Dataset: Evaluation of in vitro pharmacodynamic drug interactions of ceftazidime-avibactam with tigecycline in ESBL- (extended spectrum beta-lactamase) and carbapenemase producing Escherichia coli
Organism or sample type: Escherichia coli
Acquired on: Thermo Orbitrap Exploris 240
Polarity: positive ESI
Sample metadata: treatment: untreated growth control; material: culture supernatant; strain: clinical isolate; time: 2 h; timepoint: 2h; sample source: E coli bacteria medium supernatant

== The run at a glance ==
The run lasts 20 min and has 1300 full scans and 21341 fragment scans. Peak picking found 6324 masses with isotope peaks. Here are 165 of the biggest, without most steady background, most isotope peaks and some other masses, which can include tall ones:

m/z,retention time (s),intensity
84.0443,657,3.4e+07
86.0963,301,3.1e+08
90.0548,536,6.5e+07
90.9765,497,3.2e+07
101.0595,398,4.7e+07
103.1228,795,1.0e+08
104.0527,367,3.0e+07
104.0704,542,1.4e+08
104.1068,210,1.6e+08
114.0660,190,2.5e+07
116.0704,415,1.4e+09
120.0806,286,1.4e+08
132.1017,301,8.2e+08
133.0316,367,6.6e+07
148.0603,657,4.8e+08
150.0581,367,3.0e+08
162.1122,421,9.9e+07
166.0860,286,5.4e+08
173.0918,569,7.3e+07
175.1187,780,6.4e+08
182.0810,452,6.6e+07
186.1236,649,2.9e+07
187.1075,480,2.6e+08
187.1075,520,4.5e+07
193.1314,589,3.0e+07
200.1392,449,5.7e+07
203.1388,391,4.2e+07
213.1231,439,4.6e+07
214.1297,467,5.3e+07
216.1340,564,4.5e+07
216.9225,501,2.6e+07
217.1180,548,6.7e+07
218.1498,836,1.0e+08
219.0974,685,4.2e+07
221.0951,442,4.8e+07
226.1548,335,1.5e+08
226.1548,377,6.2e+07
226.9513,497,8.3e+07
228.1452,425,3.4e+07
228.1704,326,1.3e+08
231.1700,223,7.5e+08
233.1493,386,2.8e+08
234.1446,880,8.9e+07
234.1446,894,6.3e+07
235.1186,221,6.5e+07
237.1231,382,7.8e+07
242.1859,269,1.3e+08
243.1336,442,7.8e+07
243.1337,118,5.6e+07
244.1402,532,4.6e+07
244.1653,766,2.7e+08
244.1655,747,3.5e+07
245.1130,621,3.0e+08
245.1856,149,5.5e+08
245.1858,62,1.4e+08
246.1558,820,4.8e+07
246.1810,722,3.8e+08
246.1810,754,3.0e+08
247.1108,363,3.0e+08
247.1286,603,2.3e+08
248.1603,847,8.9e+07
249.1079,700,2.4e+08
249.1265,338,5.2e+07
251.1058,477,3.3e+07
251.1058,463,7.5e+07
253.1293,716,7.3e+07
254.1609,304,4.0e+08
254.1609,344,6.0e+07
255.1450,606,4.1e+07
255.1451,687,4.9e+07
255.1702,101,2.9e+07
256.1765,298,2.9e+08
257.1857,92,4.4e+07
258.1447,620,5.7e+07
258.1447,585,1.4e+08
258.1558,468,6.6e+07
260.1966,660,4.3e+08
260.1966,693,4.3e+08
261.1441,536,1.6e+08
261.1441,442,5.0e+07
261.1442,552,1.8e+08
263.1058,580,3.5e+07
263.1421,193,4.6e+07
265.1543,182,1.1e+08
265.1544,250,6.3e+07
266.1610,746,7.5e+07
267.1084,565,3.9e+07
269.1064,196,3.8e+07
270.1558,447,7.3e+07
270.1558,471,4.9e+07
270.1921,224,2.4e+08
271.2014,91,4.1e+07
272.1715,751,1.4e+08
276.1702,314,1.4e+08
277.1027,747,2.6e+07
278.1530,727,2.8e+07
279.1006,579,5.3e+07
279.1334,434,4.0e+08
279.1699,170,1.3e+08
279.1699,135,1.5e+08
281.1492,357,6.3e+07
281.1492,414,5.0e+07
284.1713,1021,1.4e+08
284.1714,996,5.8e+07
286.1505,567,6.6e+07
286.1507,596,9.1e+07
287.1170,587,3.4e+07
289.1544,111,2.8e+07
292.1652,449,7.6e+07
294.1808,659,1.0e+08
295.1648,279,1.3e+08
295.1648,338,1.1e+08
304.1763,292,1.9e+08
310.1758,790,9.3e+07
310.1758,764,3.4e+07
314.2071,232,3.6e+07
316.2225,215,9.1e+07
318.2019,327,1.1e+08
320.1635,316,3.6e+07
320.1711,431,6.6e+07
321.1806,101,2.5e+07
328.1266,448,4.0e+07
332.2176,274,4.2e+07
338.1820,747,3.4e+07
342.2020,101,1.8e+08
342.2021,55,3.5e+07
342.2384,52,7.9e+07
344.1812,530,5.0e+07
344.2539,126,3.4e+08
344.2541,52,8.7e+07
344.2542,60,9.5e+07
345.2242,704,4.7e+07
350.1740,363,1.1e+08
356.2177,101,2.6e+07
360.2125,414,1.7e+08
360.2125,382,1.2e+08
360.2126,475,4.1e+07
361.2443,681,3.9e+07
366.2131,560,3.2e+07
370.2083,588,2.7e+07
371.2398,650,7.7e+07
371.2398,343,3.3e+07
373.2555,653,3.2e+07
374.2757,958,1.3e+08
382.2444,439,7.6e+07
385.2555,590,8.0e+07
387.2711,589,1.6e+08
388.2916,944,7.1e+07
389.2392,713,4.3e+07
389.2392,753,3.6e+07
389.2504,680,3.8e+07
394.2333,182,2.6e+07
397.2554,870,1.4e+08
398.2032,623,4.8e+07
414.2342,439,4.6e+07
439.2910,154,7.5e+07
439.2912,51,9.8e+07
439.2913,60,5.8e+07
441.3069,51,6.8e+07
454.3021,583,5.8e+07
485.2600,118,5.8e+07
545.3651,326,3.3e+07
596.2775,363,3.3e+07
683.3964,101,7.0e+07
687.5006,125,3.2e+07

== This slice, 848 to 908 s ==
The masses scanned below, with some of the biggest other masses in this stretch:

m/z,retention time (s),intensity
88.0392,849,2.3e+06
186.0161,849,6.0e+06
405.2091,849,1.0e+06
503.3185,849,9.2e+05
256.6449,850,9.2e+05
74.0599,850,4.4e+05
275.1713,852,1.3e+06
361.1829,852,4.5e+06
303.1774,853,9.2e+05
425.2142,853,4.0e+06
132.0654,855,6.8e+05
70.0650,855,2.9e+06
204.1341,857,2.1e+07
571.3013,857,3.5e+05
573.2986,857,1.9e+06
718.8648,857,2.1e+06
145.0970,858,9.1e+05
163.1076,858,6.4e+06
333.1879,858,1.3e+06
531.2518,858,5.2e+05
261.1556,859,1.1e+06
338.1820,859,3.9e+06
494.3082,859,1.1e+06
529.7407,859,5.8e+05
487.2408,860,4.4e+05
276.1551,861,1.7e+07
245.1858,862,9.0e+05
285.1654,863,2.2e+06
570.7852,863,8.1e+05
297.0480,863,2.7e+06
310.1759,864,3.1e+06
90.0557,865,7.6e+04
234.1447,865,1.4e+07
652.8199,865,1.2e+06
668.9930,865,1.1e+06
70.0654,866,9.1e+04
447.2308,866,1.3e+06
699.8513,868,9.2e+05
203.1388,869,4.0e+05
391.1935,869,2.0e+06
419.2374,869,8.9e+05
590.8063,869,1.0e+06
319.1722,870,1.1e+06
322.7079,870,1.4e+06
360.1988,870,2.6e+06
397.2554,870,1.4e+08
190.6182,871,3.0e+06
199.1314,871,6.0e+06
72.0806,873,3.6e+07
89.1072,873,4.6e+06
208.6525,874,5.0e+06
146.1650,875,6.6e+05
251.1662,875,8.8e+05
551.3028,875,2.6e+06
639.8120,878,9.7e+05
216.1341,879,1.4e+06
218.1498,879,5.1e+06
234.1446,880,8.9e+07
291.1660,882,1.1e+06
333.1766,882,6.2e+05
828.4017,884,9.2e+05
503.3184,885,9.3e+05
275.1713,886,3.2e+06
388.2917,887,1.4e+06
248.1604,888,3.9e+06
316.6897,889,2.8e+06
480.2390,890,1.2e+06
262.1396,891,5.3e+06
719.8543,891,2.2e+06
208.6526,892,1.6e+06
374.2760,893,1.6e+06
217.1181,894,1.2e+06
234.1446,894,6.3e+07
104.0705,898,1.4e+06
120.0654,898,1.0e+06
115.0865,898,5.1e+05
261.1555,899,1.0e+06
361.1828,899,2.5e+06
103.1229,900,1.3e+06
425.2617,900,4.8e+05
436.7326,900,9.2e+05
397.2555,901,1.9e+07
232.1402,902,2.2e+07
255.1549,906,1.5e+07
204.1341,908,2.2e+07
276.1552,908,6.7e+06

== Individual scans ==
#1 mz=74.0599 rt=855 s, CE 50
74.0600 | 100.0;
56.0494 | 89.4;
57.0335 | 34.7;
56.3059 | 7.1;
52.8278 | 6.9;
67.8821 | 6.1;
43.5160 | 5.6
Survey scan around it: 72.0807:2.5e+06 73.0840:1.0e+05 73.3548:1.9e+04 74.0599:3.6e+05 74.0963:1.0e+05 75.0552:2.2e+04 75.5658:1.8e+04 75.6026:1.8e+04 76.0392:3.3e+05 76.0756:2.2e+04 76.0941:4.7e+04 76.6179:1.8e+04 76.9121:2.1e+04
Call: Ion formula C3H8NO+; adduct and structure open. May be an in-source fragment.
Peak formulas, by exact mass:
  56.0494 = C3H6N+ (H2O lost)
  57.0335 = C3H5O+ (NH3 lost)
  74.0600 = C3H8NO+ (precursor)

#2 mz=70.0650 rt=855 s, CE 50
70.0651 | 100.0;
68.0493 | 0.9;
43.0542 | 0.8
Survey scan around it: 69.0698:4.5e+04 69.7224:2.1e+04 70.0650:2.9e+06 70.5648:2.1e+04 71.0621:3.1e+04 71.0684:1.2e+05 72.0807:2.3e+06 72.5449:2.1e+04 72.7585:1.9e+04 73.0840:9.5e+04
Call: Ion formula C4H8N+; adduct and structure open. May be an in-source fragment.

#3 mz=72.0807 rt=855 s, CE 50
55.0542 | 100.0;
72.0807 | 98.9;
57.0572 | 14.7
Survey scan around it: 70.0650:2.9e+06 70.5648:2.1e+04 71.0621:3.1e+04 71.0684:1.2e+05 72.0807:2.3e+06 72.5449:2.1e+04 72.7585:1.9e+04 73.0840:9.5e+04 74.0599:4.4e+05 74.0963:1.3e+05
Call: Ion formula C4H10N+; adduct and structure open. May be an in-source fragment.
Peak formulas, by exact mass:
  55.0542 = C4H7+ (NH3 lost)
  72.0807 = C4H10N+ (precursor)

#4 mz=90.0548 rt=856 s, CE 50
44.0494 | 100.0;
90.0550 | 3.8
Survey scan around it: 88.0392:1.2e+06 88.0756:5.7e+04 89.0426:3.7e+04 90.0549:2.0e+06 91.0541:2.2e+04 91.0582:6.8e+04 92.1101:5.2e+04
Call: Tentatively Alanine, CC(N)C(=O)O (C3H7NO2, [M+H]+). Likely class: Carboxylic acids and derivatives.
Ranked candidates for C3H7NO2 [M+H]+:
  Alanine, CC(N)C(=O)O (0.51)
  Sarcosine, CNCC(=O)O (0.13)
  something else (0.36)
Peak formulas, by exact mass:
  44.0494 = C2H6N+ (CH2O2 lost)
  90.0550 = C3H8NO2+ (precursor)

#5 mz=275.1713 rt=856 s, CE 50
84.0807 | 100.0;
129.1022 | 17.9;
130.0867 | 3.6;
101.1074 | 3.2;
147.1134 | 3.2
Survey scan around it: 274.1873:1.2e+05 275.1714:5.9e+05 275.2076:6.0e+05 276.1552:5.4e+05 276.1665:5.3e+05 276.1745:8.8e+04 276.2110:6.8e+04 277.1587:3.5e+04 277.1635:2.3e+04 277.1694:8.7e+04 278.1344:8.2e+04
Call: [M+H]+ of C11H22N4O4; a weak lead is Lys-Gln, NCCCCC(N)C(=O)NC(CCC(N)=O)C(=O)O or something close to it. Likely class: Carboxylic acids and derivatives. The spectrum may be mixed.
Peak formulas, by exact mass:
  84.0807 = C5H10N+
  129.1022 = C6H13N2O+

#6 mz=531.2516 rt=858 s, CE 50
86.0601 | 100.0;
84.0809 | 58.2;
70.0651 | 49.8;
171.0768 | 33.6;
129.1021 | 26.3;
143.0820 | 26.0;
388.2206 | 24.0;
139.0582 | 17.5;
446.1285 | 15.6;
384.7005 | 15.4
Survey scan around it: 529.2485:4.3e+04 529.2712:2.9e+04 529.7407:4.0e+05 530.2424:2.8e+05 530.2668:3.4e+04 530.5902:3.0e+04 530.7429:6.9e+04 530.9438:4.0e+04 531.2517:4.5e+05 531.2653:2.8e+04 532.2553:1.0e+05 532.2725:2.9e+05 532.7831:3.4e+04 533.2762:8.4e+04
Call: Ion C20H35N8O9+, likely [M+H]+ of C20H34N8O9; structure open. This scan alone may not settle the call.
Peak formulas, by exact mass:
  70.0651 = C4H8N+
  84.0809 = C5H10N+
  86.0601 = C4H8NO+
  129.1021 = C6H13N2O+
  143.0820 = C6H11N2O2+
  171.0768 = C7H11N2O3+

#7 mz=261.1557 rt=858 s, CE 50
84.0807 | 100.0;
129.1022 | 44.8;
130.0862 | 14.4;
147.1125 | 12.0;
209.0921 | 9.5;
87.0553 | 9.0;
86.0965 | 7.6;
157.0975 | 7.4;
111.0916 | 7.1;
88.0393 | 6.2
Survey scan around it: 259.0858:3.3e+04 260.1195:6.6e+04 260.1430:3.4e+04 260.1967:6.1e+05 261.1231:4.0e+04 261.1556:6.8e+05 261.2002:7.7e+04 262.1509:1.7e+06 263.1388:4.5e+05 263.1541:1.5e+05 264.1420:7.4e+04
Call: [M+H]+ of C10H20N4O4; a weak lead is Asparaginyl-Lysine, NCCCCC(NC(=O)C(N)CC(N)=O)C(=O)O or something close to it. Likely class: Carboxylic acids and derivatives.
Peak formulas, by exact mass:
  84.0807 = C5H10N+
  86.0965 = C5H12N+
  87.0553 = C3H7N2O+
  88.0393 = C3H6NO2+
  111.0916 = C6H11N2+
  129.1022 = C6H13N2O+
  130.0862 = C6H12NO2+
  147.1125 = C6H15N2O2+
  157.0975 = C7H13N2O2+

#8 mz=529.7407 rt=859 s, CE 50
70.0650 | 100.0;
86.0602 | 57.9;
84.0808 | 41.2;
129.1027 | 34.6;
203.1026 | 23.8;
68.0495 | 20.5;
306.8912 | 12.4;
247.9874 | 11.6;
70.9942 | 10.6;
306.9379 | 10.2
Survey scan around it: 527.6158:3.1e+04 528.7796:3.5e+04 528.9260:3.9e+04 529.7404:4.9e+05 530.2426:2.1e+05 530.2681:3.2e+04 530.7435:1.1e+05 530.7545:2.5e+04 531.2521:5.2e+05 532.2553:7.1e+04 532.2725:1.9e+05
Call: By mass alone: 86.0602 C4H8NO+, 84.0808 C5H10N+, 70.0650 C4H8N+, 68.0495 C4H6N+. Commonly read as 84.0808 (lysine or pipecolate immonium), 70.0650 (proline immonium), though other structures fit.

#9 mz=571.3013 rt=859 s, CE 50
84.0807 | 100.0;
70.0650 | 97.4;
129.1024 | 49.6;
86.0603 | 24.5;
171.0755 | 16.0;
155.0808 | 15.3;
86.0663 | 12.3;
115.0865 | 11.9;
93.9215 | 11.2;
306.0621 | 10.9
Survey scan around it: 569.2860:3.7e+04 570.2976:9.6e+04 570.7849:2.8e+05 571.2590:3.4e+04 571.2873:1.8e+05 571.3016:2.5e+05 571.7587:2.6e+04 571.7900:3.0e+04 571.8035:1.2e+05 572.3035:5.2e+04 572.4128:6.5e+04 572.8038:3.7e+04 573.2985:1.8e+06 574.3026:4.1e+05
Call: By mass alone: 129.1024 C6H13N2O+, 115.0865 C5H11N2O+, 86.0603 C4H8NO+, 84.0807 C5H10N+, 70.0650 C4H8N+. Commonly read as 84.0807 (lysine or pipecolate immonium), 70.0650 (proline immonium), though other structures fit. The spectrum may be mixed.

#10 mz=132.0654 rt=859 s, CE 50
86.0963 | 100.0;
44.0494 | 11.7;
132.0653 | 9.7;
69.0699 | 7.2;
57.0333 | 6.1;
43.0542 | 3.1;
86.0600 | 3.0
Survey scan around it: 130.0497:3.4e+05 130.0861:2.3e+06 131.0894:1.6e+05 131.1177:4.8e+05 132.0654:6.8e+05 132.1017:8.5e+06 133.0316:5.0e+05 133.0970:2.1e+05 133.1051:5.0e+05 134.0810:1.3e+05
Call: Ion formula C5H10NO3+; adduct and structure open. Some main peaks are unassigned, so the spectrum may be mixed. The spectrum may be mixed.

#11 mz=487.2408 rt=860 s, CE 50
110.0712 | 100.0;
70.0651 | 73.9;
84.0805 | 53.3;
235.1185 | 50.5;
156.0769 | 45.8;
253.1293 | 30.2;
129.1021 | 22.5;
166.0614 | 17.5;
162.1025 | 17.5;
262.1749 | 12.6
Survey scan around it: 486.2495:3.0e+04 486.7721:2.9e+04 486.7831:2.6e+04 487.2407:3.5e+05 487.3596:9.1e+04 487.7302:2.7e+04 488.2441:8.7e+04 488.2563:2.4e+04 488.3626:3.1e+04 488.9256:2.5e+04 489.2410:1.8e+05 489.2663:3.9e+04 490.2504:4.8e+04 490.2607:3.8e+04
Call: Ion C22H31N8O5+, likely [M+H]+ of C22H30N8O5; structure open.
Ranked candidates for C22H30N8O5 [M+H]+:
  O=C(O)C(Cc1cnc[nH]1)NC(=O)C1CCCN1C(=O)C(Cc1cnc[nH]1)NC(=O)C1CCCN1 (in silico) (0.14)
  NC(Cc1cnc[nH]1)C(=O)N1CCCC1C(=O)N1CCCC1C(=O)NC(Cc1cnc[nH]1)C(=O)O (in silico) (0.04)
  something else (0.82)
Peak formulas, by exact mass:
  70.0651 = C4H8N+
  84.0805 = C5H10N+
  110.0712 = C5H8N3+
  129.1021 = C6H13N2O+
  156.0769 = C6H10N3O2+
  162.1025 = C9H12N3+
  166.0614 = C7H8N3O2+
  235.1185 = C11H15N4O2+
  253.1293 = C11H17N4O3+

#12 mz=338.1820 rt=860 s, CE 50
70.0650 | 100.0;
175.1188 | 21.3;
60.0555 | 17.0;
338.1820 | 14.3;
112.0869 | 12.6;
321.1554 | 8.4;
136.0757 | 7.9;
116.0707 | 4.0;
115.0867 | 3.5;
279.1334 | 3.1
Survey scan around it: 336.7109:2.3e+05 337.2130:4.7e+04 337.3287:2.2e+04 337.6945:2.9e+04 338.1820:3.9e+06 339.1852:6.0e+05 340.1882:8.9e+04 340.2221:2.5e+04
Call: [M+H]+ of C15H23N5O4; a weak lead is Arginyltyrosine, N=C(N)NCCCC(N)C(=O)NC(Cc1ccc(O)cc1)C(=O)O or something close to it. Likely class: Carboxylic acids and derivatives.
Ranked candidates for C15H23N5O4 [M+H]+:
  Arginyltyrosine, N=C(N)NCCCC(N)C(=O)NC(Cc1ccc(O)cc1)C(=O)O (0.13)
  Kyotorphin, N=C(N)NCCCC(NC(=O)C(N)Cc1ccc(O)cc1)C(=O)O (0.10)
  something else (0.77)
Peak formulas, by exact mass:
  70.0650 = C4H8N+
  112.0869 = C5H10N3+
  116.0707 = C5H10NO2+
  136.0757 = C8H10NO+
  175.1188 = C6H15N4O2+
  321.1554 = C15H21N4O4+ (NH3 lost)
  338.1820 = C15H24N5O4+ (precursor)

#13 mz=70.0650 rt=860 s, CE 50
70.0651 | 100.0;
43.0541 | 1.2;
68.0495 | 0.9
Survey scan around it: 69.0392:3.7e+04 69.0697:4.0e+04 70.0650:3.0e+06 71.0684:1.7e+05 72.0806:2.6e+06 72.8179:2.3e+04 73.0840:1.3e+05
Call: Ion formula C4H8N+; adduct and structure open.
Peak formulas, by exact mass:
  43.0541 = C3H7+ (HCN lost)
  70.0651 = C4H8N+ (precursor)

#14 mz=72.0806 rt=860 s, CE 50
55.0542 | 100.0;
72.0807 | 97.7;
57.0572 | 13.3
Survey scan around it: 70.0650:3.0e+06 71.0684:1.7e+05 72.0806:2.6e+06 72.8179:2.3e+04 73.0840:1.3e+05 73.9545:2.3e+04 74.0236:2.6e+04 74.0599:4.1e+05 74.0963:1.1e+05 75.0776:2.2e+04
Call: Ion formula C4H10N+; adduct and structure open. May be an in-source fragment.
Peak formulas, by exact mass:
  55.0542 = C4H7+ (NH3 lost)
  72.0807 = C4H10N+ (precursor)

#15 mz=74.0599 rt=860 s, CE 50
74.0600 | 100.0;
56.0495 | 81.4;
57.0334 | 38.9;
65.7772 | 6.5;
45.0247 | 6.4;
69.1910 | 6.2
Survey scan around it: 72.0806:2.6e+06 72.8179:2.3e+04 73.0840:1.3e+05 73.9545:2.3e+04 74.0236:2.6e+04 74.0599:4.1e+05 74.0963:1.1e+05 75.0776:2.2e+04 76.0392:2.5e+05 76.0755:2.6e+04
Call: Ion formula C3H8NO+; adduct and structure open. May be an in-source fragment.
Peak formulas, by exact mass:
  56.0495 = C3H6N+ (H2O lost)
  57.0334 = C3H5O+ (NH3 lost)
  74.0600 = C3H8NO+ (precursor)

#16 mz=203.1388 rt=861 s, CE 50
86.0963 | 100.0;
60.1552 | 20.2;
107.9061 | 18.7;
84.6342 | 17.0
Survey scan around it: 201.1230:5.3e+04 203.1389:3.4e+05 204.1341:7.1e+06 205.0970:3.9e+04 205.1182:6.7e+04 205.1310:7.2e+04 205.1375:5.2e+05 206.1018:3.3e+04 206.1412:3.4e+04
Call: Ion C9H19N2O3+, likely [M+H]+ of C9H18N2O3; structure open. Likely class: Carboxylic acids and derivatives. This scan alone may not settle the call.
Ranked candidates for C9H18N2O3 [M+H]+:
  Ala-Leu, CC(C)CC(NC(=O)C(C)N)C(=O)O (0.48)
  Ala-Ile, CCC(C)C(NC(=O)C(C)N)C(=O)O (0.09)
  something else (0.43)
Peak formulas, by exact mass:
  86.0963 = C5H12N+

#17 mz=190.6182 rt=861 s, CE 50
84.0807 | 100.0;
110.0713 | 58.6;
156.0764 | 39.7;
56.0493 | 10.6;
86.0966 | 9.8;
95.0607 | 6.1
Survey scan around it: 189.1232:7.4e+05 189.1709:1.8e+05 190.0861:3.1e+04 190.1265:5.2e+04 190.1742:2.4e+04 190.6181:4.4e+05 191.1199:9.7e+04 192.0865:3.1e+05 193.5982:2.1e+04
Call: Unassigned.

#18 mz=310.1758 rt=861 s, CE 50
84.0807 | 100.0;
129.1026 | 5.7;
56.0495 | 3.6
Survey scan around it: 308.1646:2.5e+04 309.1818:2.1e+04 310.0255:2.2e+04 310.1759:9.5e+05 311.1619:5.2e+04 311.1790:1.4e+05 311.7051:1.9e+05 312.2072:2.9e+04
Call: [M+H]+ of C15H23N3O4; a weak lead is H-Lys-Tyr-OH, NCCCCC(N)C(=O)NC(Cc1ccc(O)cc1)C(=O)O or something close to it. Likely class: Carboxylic acids and derivatives.
Ranked candidates for C15H23N3O4 [M+H]+:
  H-Lys-Tyr-OH, NCCCCC(N)C(=O)NC(Cc1ccc(O)cc1)C(=O)O (0.35)
  tyrosyllysine, NCCCCC(NC(=O)C(N)Cc1ccc(O)cc1)C(=O)O (0.07)
  something else (0.58)
Peak formulas, by exact mass:
  84.0807 = C5H10N+
  129.1026 = C6H13N2O+

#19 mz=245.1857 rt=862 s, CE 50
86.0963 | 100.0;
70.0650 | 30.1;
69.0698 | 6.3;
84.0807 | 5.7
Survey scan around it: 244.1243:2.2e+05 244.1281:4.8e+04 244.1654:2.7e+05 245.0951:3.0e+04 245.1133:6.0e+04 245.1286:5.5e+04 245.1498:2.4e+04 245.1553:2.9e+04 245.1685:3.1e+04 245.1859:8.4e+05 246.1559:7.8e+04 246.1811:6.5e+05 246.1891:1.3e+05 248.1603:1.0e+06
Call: [M+H]+ of C12H24N2O3; a weak lead is H-Leu-Ile-OH, CCC(C)C(NC(=O)C(N)CC(C)C)C(=O)O or something close to it. Likely class: Carboxylic acids and derivatives.
Peak formulas, by exact mass:
  69.0698 = C5H9+
  70.0650 = C4H8N+
  84.0807 = C5H10N+
  86.0963 = C5H12N+

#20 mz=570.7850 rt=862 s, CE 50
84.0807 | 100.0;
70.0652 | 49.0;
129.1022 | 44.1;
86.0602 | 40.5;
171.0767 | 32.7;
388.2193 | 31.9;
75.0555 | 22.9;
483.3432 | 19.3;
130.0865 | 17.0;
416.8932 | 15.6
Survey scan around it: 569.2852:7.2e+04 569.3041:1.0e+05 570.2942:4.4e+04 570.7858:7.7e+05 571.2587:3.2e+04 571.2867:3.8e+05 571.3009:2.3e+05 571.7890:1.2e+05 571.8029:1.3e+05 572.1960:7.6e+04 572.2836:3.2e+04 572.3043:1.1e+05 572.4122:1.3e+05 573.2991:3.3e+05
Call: By mass alone: 171.0767 C7H11N2O3+, 130.0865 C6H12NO2+, 129.1022 C6H13N2O+, 86.0602 C4H8NO+, 84.0807 C5H10N+, 75.0555 C2H7N2O+, 70.0652 C4H8N+. Commonly read as 84.0807 (lysine or pipecolate immonium), 70.0652 (proline immonium), though other structures fit.

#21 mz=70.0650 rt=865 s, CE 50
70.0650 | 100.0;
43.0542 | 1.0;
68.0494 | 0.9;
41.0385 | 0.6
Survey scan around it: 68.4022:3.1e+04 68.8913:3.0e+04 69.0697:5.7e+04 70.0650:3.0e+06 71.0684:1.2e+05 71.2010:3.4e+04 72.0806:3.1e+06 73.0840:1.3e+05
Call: Ion formula C4H8N+; adduct and structure open. May be an in-source fragment.
Peak formulas, by exact mass:
  41.0385 = C3H5+ (CH3N lost)
  43.0542 = C3H7+ (HCN lost)
  70.0650 = C4H8N+ (precursor)

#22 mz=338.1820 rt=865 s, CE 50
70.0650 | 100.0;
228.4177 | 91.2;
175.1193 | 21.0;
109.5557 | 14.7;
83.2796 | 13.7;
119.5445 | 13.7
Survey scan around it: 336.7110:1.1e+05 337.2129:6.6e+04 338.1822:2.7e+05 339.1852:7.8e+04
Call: Best ion formula, uncertain: C15H24N5O4+. Some main peaks are unassigned, so the spectrum may be mixed.

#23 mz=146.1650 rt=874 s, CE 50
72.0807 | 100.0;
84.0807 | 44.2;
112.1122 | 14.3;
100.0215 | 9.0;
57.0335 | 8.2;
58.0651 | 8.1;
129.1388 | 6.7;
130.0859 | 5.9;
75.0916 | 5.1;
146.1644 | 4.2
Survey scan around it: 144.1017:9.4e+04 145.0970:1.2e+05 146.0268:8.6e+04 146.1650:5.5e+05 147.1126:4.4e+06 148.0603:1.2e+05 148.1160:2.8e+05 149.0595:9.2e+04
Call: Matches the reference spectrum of spermidine. Formula C7H19N3, ion [M+H]+, structure NCCCCNCCCN. Belongs to Organic nitrogen compounds / Organonitrogen compounds.
Peak formulas, by exact mass:
  58.0651 = C3H8N+ (C4H12N2 lost)
  72.0807 = C4H10N+ (C3H10N2 lost)
  75.0916 = C3H11N2+ (C4H9N lost)
  129.1388 = C7H17N2+ (NH3 lost)
  146.1644 = C7H20N3+ (precursor)

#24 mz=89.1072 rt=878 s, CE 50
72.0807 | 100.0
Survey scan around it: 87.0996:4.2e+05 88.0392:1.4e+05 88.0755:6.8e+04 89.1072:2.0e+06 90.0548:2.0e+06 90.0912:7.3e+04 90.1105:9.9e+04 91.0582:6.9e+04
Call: Ion C4H13N2+, likely [M+H]+ of C4H12N2; structure open. Likely class: Organonitrogen compounds.
Ranked candidates for C4H12N2 [M+H]+:
  Putrescine, NCCCCN (0.37)
  N-Ethylethylenediamine, CCNCCN (0.06)
  1,1-Dimethylethylenediamine, CN(C)CCN (0.05)
  something else (0.52)
Peak formulas, by exact mass:
  72.0807 = C4H10N+ (NH3 lost)

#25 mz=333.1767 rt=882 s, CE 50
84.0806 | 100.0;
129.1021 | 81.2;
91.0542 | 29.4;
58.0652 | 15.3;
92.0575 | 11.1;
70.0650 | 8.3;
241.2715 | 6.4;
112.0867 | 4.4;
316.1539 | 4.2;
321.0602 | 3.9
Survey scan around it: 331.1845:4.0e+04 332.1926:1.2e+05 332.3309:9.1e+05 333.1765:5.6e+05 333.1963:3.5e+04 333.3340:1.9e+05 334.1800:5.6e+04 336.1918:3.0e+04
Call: Ion C13H25N4O6+, likely [M+H]+ of C13H24N4O6; structure open.
Peak formulas, by exact mass:
  58.0652 = C3H8N+
  70.0650 = C4H8N+
  84.0806 = C5H10N+
  91.0542 = C7H7+
  112.0867 = C5H10N3+
  129.1021 = C6H13N2O+

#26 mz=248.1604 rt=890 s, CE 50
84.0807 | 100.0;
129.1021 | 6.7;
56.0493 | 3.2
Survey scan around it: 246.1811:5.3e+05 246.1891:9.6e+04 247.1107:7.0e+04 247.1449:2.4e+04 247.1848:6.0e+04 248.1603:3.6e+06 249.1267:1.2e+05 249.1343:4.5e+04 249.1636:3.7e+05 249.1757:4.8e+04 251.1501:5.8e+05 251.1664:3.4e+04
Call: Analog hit: Lysyl-serine | NCCCCC(N)C(=O)NC(CO)C(=O)O | [M+H]+ | delta +14.0157 | +CH2. Likely C10H21N3O4, observed as [M+H]+. Probably one more CH2 (methylated form or homolog); the site is not known.
Peak formulas, by exact mass:
  56.0493 = C3H6N+
  84.0807 = C5H10N+
  129.1021 = C6H13N2O+

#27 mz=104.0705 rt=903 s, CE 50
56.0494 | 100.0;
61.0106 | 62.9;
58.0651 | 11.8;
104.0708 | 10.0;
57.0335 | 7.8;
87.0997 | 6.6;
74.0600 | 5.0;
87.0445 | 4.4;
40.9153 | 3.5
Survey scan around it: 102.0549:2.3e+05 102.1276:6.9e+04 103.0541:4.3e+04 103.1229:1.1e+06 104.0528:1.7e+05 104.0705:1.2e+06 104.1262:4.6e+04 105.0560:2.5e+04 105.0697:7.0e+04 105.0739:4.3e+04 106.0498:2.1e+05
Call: Ion C4H10NO2+, likely [M+H]+ of C4H9NO2; structure open.
Ranked candidates for C4H9NO2 [M+H]+:
  (3-aminooxetan-3-yl)methanol, NC1(CO)COC1 (0.11)
  something else (0.89)
Peak formulas, by exact mass:
  56.0494 = C3H6N+ (CH4O2 lost)
  57.0335 = C3H5O+ (CH5NO lost)
  58.0651 = C3H8N+ (CH2O2 lost)
  74.0600 = C3H8NO+ (CH2O lost)
  87.0445 = C4H7O2+ (NH3 lost)
  104.0708 = C4H10NO2+ (precursor)

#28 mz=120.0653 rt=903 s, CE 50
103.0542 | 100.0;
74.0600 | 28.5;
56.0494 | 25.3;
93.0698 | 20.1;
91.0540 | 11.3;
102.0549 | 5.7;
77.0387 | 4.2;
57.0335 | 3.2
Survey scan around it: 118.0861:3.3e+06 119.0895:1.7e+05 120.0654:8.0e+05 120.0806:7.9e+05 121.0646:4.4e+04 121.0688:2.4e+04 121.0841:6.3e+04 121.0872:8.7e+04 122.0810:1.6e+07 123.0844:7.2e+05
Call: Ion formula C4H10NO3+; adduct and structure open.

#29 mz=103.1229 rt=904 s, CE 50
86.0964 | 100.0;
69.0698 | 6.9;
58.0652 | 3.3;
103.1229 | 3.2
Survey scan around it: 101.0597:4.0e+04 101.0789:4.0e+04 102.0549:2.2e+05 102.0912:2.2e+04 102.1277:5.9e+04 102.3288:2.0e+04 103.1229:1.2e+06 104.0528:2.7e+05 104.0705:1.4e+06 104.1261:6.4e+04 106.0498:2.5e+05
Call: [M+H]+ of C5H14N2, probably Cadaverine, NCCCCCN. Likely class: Organonitrogen compounds.
Ranked candidates for C5H14N2 [M+H]+:
  Cadaverine, NCCCCCN (0.86)
  something else (0.14)
Peak formulas, by exact mass:
  86.0964 = C5H12N+ (NH3 lost)
  103.1229 = C5H15N2+ (precursor)

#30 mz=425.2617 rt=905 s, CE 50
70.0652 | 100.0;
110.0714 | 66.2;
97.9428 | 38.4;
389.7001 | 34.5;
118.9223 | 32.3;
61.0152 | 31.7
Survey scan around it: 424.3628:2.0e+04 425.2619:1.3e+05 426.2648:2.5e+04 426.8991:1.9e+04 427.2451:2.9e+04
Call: [M+H]+ of C18H32N8O4; a weak lead is CCC(C)C(NC(=O)C(N)CCCN=C(N)N)C(=O)NC(Cc1cnc[nH]1)C(=O)O or something close to it. Likely class: Polypeptides. This scan alone may not settle the call.
Ranked candidates for C18H32N8O4 [M+H]+:
  CCC(C)C(NC(=O)C(N)CCCN=C(N)N)C(=O)NC(Cc1cnc[nH]1)C(=O)O (0.06)
  CC(C)CC(NC(=O)C(N)CCCN=C(N)N)C(=O)NC(Cc1cnc[nH]1)C(=O)O (0.05)
  something else (0.89)
Peak formulas, by exact mass:
  70.0652 = C4H8N+
  110.0714 = C5H8N3+

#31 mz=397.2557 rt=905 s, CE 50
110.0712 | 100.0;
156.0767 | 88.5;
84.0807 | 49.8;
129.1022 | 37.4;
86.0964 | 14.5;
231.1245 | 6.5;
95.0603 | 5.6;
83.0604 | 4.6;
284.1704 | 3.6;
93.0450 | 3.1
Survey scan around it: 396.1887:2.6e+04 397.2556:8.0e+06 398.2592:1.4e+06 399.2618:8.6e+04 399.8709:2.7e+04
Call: [M+H]+ of C18H32N6O4; a weak lead is CC(C)CC(NC(=O)C(Cc1cnc[nH]1)NC(=O)C(N)CCCCN)C(=O)O or something close to it. Likely class: Polypeptides.
Peak formulas, by exact mass:
  83.0604 = C4H7N2+
  84.0807 = C5H10N+
  86.0964 = C5H12N+
  95.0603 = C5H7N2+
  110.0712 = C5H8N3+
  129.1022 = C6H13N2O+
  156.0767 = C6H10N3O2+

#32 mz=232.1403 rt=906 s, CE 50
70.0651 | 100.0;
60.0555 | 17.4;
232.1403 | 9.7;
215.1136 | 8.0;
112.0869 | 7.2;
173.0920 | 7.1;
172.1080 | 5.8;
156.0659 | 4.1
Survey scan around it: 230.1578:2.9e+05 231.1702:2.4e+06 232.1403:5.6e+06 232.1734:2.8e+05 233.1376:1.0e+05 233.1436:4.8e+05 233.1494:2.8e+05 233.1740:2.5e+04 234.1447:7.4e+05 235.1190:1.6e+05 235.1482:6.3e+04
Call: [M+H]+ of C8H17N5O3; a weak lead is Arginylglycine, N=C(N)NCCCC(N)C(=O)NCC(=O)O or something close to it. Likely class: Carboxylic acids and derivatives.
Peak formulas, by exact mass:
  70.0651 = C4H8N+
  112.0869 = C5H10N3+
  172.1080 = C7H14N3O2+ (CH4N2O lost)
  173.0920 = C7H13N2O3+ (CH5N3 lost)
  215.1136 = C8H15N4O3+ (NH3 lost)
  232.1403 = C8H18N5O3+ (precursor)

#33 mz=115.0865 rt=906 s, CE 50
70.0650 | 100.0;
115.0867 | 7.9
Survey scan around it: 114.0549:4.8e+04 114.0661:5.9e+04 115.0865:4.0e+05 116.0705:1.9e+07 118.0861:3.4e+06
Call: Ion formula C5H11N2O+; adduct and structure open. Likely class: Carboxylic acids and derivatives.
Ranked candidates:
  3-aminopiperidin-2-one, NC1CCCNC1=O as [M+H]+ (0.14)
  Ornithine, NCCCC(N)C(=O)O as [M+H-H2O]+ (0.14)
  prolinamide, NC(=O)C1CCCN1 as [M+H]+ (0.07)
  something else (0.65)
Peak formulas, by exact mass:
  70.0650 = C4H8N+ (CH3NO lost)
  115.0867 = C5H11N2O+ (precursor)

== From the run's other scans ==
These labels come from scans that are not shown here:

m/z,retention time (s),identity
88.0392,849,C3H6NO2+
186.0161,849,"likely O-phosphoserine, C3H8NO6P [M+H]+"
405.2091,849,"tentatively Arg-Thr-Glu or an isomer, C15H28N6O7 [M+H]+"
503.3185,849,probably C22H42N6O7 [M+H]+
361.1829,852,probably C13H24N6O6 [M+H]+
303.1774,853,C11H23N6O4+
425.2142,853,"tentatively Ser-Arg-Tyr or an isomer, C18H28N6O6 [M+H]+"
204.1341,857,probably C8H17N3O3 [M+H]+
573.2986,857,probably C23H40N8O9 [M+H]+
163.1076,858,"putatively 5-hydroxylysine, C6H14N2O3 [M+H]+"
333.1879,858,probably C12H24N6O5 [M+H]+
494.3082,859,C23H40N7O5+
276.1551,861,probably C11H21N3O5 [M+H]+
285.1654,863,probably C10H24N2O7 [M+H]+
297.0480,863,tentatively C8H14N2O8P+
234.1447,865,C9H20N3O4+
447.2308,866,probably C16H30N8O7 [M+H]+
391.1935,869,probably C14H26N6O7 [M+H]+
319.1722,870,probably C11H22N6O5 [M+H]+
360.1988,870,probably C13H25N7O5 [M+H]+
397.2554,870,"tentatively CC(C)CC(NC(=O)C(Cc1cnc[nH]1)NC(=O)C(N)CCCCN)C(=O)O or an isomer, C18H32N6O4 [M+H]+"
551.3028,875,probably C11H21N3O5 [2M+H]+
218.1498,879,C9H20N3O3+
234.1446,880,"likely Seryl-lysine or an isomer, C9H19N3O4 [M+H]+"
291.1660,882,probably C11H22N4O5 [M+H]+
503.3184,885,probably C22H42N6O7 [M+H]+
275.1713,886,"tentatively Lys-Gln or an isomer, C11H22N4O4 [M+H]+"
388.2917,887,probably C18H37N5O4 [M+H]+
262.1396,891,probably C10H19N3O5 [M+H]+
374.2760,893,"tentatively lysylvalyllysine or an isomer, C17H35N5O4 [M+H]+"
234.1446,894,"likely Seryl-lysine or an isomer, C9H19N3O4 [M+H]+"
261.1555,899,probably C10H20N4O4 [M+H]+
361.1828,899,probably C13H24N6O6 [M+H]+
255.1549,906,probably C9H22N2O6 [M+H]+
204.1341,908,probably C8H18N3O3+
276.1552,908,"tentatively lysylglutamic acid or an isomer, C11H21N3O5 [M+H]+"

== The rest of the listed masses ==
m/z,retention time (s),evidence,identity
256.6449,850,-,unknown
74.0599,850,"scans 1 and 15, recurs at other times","C3H8NO+ (perhaps background, or a peak's tail)"
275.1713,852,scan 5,"tentatively Lys-Gln or an isomer, C11H22N4O4 [M+H]+ (the spectrum may be mixed)"
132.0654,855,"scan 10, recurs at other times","probably C5H10NO3+ (the spectrum may be mixed) (perhaps background, or a peak's tail)"
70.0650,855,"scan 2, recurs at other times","probably C4H8N+ (perhaps background, or a peak's tail)"
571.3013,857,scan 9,unknown
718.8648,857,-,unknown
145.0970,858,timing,probably [M+H-H2O]+ of the molecule that gives 163.1076 (putatively 5-hydroxylysine)
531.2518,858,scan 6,probably C20H34N8O9 [M+H]+
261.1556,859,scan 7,"tentatively Asparaginyl-Lysine or an isomer, C10H20N4O4 [M+H]+"
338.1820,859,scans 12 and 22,"tentatively Arginyltyrosine or an isomer, C15H23N5O4 [M+H]+"
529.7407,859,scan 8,unknown
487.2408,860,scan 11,probably C22H30N8O5 [M+H]+
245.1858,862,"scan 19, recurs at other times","tentatively H-Leu-Ile-OH or an isomer, C12H24N2O3 [M+H]+ (perhaps background, or a peak's tail)"
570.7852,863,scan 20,unknown
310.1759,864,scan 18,"tentatively H-Lys-Tyr-OH or an isomer, C15H23N3O4 [M+H]+"
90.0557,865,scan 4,"tentatively Alanine, C3H7NO2 [M+H]+"
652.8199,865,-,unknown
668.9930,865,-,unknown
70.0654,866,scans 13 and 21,C4H8N+
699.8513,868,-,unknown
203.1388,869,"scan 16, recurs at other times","probably C9H18N2O3 [M+H]+ (perhaps background, or a peak's tail)"
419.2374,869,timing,probably [M+Na]+ of the molecule that gives 397.2554 (C18H32N6O4)
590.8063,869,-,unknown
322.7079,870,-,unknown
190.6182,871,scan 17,unknown
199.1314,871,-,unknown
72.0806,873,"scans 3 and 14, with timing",probably [M+H-NH3]+ of the molecule that gives 89.1072 (C4H12N2)
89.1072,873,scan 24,probably C4H12N2 [M+H]+
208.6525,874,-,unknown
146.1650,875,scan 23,"putatively spermidine, C7H19N3 [M+H]+"
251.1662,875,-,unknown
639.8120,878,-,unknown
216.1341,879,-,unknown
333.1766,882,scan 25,probably C13H24N4O6 [M+H]+
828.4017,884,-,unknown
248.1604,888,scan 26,probably C10H21N3O4 [M+H]+
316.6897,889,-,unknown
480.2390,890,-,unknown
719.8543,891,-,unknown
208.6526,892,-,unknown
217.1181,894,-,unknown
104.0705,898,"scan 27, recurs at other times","probably C4H9NO2 [M+H]+ (perhaps background, or a peak's tail)"
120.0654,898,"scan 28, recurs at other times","probably C4H10NO3+ (perhaps background, or a peak's tail)"
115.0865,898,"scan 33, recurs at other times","C5H11N2O+ (perhaps background, or a peak's tail)"
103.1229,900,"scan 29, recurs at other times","likely Cadaverine, C5H14N2 [M+H]+ (perhaps background, or a peak's tail)"
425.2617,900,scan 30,"tentatively CCC(C)C(NC(=O)C(N)CCCN=C(N)N)C(=O)NC(Cc1cnc[nH]1)C(=O)O or an isomer, C18H32N8O4 [M+H]+"
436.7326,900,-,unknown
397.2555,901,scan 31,"tentatively CC(C)CC(NC(=O)C(Cc1cnc[nH]1)NC(=O)C(N)CCCCN)C(=O)O or an isomer, C18H32N6O4 [M+H]+"
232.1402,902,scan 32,"tentatively Arginylglycine or an isomer, C8H17N5O3 [M+H]+"

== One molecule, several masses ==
- At 858 s, 2 masses probably come from one molecule, putatively 5-hydroxylysine (C6H14N2O3): 163.1076 [M+H]+ and 145.0970 [M+H-H2O]+.
- At 870 s, 2 masses probably come from one molecule, tentatively CC(C)CC(NC(=O)C(Cc1cnc[nH]1)NC(=O)C(N)CCCCN)C(=O)O or an isomer (C18H32N6O4): 397.2554 [M+H]+ and 419.2374 [M+Na]+.
- At 873 s, 2 masses probably come from one molecule, C4H12N2: 89.1072 [M+H]+ and 72.0806 [M+H-NH3]+.